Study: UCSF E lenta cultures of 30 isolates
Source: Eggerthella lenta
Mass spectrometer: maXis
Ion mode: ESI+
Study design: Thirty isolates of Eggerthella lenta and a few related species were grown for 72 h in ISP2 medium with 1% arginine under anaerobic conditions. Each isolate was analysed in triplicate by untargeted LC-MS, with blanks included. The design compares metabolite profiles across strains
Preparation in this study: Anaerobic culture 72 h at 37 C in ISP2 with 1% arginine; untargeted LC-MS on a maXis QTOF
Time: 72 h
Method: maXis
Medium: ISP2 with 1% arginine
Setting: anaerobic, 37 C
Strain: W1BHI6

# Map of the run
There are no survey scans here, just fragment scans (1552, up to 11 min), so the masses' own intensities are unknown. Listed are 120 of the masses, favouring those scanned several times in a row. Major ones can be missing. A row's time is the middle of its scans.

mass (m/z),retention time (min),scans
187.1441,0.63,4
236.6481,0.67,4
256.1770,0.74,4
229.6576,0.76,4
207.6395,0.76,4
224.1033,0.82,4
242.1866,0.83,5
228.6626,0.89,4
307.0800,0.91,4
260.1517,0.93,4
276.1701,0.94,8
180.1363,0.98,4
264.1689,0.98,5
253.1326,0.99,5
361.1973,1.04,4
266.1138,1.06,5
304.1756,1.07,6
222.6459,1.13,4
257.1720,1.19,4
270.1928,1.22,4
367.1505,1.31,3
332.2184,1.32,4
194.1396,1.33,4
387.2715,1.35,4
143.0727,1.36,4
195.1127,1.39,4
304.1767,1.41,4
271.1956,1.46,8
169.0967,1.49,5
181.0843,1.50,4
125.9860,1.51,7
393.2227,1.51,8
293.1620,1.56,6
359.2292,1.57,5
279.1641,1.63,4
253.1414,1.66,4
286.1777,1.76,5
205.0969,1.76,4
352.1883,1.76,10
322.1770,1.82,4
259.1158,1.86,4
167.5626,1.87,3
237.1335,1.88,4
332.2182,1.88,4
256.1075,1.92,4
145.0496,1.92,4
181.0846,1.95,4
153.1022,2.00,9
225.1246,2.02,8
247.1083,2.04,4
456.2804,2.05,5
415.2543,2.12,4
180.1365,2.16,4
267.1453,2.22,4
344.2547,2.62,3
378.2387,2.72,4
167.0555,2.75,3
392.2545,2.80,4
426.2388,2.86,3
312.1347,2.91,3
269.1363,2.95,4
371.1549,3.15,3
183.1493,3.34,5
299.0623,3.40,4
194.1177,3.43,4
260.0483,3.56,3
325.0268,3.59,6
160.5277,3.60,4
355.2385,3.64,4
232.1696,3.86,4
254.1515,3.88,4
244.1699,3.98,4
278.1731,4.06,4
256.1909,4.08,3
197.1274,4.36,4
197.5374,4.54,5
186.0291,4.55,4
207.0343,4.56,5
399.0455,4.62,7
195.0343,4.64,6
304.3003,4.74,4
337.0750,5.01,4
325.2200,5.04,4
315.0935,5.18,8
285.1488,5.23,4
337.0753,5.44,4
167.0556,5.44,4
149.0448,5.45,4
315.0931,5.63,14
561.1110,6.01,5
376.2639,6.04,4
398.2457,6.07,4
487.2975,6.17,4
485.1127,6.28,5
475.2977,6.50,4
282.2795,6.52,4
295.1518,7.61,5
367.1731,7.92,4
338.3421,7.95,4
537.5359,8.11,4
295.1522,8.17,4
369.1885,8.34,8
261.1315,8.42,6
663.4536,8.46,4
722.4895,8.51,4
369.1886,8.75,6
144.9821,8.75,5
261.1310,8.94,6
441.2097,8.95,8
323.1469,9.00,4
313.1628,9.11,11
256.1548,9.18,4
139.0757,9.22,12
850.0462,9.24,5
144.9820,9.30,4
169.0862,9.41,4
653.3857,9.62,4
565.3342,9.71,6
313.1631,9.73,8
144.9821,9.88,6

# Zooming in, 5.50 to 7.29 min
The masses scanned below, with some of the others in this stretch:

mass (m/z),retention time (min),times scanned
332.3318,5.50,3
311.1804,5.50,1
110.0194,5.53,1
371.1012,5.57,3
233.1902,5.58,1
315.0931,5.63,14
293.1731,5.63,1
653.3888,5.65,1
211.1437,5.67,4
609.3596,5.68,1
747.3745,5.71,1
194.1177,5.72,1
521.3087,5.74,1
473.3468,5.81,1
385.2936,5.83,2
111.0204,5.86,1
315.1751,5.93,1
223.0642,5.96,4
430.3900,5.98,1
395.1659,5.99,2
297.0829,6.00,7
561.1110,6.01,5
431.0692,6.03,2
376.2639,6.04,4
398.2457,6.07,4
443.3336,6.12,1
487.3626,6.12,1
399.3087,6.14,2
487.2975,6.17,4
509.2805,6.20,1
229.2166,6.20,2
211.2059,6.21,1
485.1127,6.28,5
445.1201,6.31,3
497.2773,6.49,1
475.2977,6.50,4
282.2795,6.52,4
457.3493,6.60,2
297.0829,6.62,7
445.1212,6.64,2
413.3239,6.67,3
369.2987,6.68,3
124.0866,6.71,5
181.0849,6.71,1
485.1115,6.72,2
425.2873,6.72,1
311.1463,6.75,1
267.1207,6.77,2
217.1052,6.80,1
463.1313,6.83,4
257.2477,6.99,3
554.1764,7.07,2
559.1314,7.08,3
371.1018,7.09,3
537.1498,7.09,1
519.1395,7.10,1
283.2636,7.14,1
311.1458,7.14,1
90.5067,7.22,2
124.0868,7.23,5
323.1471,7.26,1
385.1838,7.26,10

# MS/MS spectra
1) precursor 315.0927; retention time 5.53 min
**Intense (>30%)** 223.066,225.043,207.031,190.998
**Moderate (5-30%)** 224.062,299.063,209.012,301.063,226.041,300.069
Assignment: Reads as siloxane background ion. (p = 0.95)

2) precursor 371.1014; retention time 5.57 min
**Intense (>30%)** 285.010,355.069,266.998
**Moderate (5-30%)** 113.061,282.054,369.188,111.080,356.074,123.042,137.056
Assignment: Reads as siloxane background ion. (p = 0.68)

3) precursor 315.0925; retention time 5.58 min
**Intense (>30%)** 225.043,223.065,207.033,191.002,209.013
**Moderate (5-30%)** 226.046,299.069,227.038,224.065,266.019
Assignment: Reads as siloxane background ion. (p = 0.95)

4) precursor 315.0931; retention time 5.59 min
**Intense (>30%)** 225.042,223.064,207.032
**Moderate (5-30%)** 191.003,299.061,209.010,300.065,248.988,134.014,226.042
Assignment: Reads as siloxane background ion. (p = 0.95)

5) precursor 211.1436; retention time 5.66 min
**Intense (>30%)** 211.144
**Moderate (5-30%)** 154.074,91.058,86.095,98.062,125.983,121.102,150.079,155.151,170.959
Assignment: Best ion formula, uncertain: C11H19N2O2+. This scan alone may not settle the call.

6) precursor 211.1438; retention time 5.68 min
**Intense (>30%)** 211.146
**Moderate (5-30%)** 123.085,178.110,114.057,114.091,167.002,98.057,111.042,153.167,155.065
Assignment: Best ion formula, uncertain: C11H19N2O2+. This scan alone may not settle the call.

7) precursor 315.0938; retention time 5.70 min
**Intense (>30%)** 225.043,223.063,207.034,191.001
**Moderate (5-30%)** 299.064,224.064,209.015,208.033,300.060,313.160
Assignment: Reads as siloxane background ion. (p = 0.95)

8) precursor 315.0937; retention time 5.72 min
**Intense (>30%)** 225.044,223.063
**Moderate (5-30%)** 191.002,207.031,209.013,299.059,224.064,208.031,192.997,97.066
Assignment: Reads as siloxane background ion. (p = 0.95)

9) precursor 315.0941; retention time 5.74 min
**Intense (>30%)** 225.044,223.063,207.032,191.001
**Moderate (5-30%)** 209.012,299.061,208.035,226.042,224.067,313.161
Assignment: Reads as siloxane background ion. (p = 0.95)

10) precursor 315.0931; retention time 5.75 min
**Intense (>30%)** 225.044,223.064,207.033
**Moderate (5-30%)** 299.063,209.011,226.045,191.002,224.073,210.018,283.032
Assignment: Reads as siloxane background ion. This scan alone may not settle the call. (p = 0.93)

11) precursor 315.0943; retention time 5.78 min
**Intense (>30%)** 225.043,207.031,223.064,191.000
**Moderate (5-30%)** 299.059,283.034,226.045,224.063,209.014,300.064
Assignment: Reads as siloxane background ion. (p = 0.95)

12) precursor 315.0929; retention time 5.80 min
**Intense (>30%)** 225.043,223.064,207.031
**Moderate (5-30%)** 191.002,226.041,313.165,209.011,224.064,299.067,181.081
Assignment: Reads as siloxane background ion. (p = 0.95)

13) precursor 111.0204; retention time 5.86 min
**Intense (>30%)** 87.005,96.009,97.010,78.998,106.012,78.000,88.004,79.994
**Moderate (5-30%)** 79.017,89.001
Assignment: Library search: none. Formula: undetermined. Low-mass fragments fit 96.009 C4H2NO2+.

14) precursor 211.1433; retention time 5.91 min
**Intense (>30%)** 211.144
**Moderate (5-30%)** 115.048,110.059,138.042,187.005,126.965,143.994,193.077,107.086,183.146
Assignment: Best ion formula, uncertain: C11H19N2O2+. This scan alone may not settle the call.

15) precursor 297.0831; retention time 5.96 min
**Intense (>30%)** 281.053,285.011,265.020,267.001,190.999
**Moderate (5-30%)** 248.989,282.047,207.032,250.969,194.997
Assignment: Reads as siloxane background ion. (p = 0.57)

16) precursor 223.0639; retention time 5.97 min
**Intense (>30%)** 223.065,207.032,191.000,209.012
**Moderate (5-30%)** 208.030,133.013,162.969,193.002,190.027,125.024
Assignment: Best ion formula, uncertain: C9H19S3+. This scan alone may not settle the call.

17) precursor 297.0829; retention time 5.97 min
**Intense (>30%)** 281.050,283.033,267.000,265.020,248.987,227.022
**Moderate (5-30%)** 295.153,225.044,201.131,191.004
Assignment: Reads as siloxane background ion. (p = 0.57)

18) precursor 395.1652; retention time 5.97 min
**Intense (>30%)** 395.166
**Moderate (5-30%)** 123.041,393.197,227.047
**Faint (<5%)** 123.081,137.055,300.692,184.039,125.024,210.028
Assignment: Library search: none. Formula: undetermined. Low-mass fragments fit 125.024 C6H5O3+, 123.081 C8H11O+.

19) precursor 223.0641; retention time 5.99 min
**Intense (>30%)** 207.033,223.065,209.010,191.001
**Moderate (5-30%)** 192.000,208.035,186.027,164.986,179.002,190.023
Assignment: Best ion formula, uncertain: C9H19S3+. This scan alone may not settle the call.

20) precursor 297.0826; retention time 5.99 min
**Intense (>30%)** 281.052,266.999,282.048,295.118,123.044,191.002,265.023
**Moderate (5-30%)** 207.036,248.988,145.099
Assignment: Reads as siloxane background ion. (p = 0.57)

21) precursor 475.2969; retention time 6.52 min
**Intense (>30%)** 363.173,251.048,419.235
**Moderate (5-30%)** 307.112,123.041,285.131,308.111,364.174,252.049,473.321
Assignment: Ion C28H44O4P+, likely [M+H]+ of C28H43O4P; structure open. (p = 0.84). Likely class: Organic phosphoric acids and derivatives.
Peaks:
307.112 C16H20O4P+ (loss of C12H24)
363.173 C20H28O4P+ (loss of C8H16)
419.235 C24H36O4P+ (loss of C4H8)

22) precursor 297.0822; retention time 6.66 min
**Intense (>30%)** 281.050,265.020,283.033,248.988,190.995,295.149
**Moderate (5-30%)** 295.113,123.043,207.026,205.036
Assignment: Reads as siloxane background ion. (p = 0.56)

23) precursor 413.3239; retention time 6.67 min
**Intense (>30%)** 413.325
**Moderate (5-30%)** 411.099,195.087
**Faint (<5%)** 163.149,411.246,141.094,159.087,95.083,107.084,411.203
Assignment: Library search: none. Formula: undetermined. Low-mass fragments fit 163.149 C12H19+.

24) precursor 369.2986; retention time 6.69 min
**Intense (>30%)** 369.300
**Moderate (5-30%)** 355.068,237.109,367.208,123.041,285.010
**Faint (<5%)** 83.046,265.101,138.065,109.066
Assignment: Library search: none. Formula: undetermined. Low-mass fragments fit 109.066 C7H9O+.

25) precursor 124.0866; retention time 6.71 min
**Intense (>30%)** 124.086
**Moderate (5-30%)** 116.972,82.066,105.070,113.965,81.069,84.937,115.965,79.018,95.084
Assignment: Best ion formula, uncertain: C6H10N3+. This scan alone may not settle the call.

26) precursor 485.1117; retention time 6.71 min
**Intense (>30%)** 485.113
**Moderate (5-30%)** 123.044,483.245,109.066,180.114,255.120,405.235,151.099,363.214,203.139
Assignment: Composition C23H21F3N2NaO3S+; not identified further. Another ion of the same compound would help confirm this. (p = 0.92).
Peaks:
109.066 C4H10FO2+
151.099 C9H13NO+•
180.114 C11H16O2+•
485.113 C23H21F3N2NaO3S+ (precursor)

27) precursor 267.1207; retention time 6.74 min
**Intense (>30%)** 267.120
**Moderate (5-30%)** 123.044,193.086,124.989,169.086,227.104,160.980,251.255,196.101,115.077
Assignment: Best ion formula, uncertain: C12H20NaO5+. The call may need more than this one scan.

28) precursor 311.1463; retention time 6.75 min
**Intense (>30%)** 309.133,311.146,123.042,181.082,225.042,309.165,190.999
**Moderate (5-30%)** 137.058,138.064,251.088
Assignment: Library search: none. Formula: undetermined.

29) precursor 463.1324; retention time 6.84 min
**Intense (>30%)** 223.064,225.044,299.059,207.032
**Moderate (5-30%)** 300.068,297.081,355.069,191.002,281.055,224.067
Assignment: Reads as siloxane background ion. (p = 0.92)

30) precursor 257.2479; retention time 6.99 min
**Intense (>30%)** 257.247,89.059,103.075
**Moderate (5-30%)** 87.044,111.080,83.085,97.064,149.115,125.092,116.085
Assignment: Composition C16H33O2+; not identified further. (p = 1.00). Likely class: Fatty Acyls.
Candidates for C16H32O2 [M+H]+, with the chance of each:
24% Methyl pentadecanoate, CCCCCCCCCCCCCCC(=O)OC
4% Palmitic acid, CCCCCCCCCCCCCCCC(=O)O
4% Ethyl myristate, CCCCCCCCCCCCCC(=O)OCC
68% none of these
Peaks:
83.085 C6H11+ (loss of C10H22O2)
87.044 C4H7O2+ (loss of C12H26)
97.064 C6H9O+
103.075 C5H11O2+ (loss of C11H22)
111.080 C7H11O+
257.247 C16H33O2+ (precursor)

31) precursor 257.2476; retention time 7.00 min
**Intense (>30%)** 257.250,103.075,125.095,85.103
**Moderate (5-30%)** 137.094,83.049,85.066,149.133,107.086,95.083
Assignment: Best ion formula, uncertain: C16H33O2+.

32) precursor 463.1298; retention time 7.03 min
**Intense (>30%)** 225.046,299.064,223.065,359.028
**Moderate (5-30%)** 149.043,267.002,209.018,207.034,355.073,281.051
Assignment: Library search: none. Formula: undetermined.

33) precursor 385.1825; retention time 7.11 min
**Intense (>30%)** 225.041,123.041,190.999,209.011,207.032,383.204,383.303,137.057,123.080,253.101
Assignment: Reads as siloxane background ion. This scan alone may not settle the call. (p = 0.93)

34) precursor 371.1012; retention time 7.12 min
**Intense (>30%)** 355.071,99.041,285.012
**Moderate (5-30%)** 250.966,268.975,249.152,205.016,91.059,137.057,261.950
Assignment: Reads as siloxane background ion. (p = 0.68)

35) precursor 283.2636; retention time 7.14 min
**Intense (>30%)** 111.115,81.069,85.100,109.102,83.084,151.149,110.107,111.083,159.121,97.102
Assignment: Best ion formula, uncertain: C18H35O2+. Some main peaks are unassigned, so the spectrum may be mixed.

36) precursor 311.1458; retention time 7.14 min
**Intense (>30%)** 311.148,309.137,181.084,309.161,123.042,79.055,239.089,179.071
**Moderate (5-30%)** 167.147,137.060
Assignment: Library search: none. Formula: undetermined. Low-mass fragments fit 79.055 C6H7+.

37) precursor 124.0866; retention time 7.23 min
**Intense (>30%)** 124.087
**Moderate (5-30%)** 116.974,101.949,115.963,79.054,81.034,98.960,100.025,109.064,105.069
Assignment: Best ion formula, uncertain: C6H10N3+. This scan alone may not settle the call.

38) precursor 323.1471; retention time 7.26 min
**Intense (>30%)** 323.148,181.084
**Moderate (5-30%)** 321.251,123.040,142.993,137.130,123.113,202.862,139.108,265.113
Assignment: Best ion formula, uncertain: C15H24NaO6+.

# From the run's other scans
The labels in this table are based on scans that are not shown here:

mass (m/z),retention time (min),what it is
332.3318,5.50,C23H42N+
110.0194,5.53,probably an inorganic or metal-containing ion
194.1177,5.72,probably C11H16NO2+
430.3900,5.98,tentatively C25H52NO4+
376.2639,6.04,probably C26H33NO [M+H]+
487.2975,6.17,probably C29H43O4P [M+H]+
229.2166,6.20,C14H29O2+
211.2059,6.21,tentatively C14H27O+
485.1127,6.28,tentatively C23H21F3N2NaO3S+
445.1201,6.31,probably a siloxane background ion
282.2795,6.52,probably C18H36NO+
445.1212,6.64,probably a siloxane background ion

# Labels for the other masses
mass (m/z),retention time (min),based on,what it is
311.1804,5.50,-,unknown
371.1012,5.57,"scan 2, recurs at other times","probably a siloxane background ion (perhaps background, or a peak's tail)"
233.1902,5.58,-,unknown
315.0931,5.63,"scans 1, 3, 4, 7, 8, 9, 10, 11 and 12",probably a siloxane background ion
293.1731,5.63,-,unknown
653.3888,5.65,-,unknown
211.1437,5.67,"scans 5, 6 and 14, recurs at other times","tentatively C11H19N2O2+ (perhaps background, or a peak's tail)"
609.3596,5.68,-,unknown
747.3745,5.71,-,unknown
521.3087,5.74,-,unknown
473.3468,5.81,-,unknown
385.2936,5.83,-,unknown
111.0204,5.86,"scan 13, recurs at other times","unknown (perhaps background, or a peak's tail)"
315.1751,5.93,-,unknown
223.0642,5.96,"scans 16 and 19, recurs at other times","tentatively C9H19S3+ (perhaps background, or a peak's tail)"
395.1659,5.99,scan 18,unknown
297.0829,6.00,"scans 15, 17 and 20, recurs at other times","probably a siloxane background ion (perhaps background, or a peak's tail)"
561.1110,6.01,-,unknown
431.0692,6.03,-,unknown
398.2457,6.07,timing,probably [M+Na]+ of the molecule that gives 376.2639 (C26H33NO)
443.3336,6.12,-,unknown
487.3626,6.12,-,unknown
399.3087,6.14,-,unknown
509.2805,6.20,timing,probably [M+Na]+ of the molecule that gives 487.2975 (C29H43O4P)
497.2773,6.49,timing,probably [M+Na]+ of the molecule that gives 475.2977 (C28H43O4P)
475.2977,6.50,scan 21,probably C28H43O4P [M+H]+
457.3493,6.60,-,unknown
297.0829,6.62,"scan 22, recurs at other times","probably a siloxane background ion (perhaps background, or a peak's tail)"
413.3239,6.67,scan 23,unknown
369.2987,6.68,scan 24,unknown
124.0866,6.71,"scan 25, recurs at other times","tentatively C6H10N3+ (perhaps background, or a peak's tail)"
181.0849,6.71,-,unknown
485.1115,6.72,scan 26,probably C23H21F3N2NaO3S+
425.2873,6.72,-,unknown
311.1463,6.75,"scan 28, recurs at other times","unknown (perhaps background, or a peak's tail)"
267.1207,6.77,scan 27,tentatively C12H20NaO5+
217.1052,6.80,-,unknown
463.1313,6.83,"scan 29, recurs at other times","probably a siloxane background ion (perhaps background, or a peak's tail)"
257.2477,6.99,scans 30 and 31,C16H33O2+
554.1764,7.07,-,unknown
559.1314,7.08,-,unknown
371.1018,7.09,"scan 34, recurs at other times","probably a siloxane background ion (perhaps background, or a peak's tail)"
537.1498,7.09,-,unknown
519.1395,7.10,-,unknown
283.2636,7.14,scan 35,tentatively C18H35O2+ (the spectrum may be mixed)
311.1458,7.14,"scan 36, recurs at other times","unknown (perhaps background, or a peak's tail)"
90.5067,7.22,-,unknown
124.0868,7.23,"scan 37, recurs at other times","tentatively C6H10N3+ (perhaps background, or a peak's tail)"
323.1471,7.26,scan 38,tentatively C15H24NaO6+
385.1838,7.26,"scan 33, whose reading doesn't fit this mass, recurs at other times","unknown (perhaps background, or a peak's tail)"

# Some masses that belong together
- At 6.04 min, 2 masses probably come from one molecule, C26H33NO: 376.2639 [M+H]+ and 398.2457 [M+Na]+.
- At 6.17 min, 2 masses probably come from one molecule, C29H43O4P: 487.2975 [M+H]+ and 509.2805 [M+Na]+.
- At 6.50 min, 2 masses probably come from one molecule, C28H43O4P: 475.2977 [M+H]+ and 497.2773 [M+Na]+.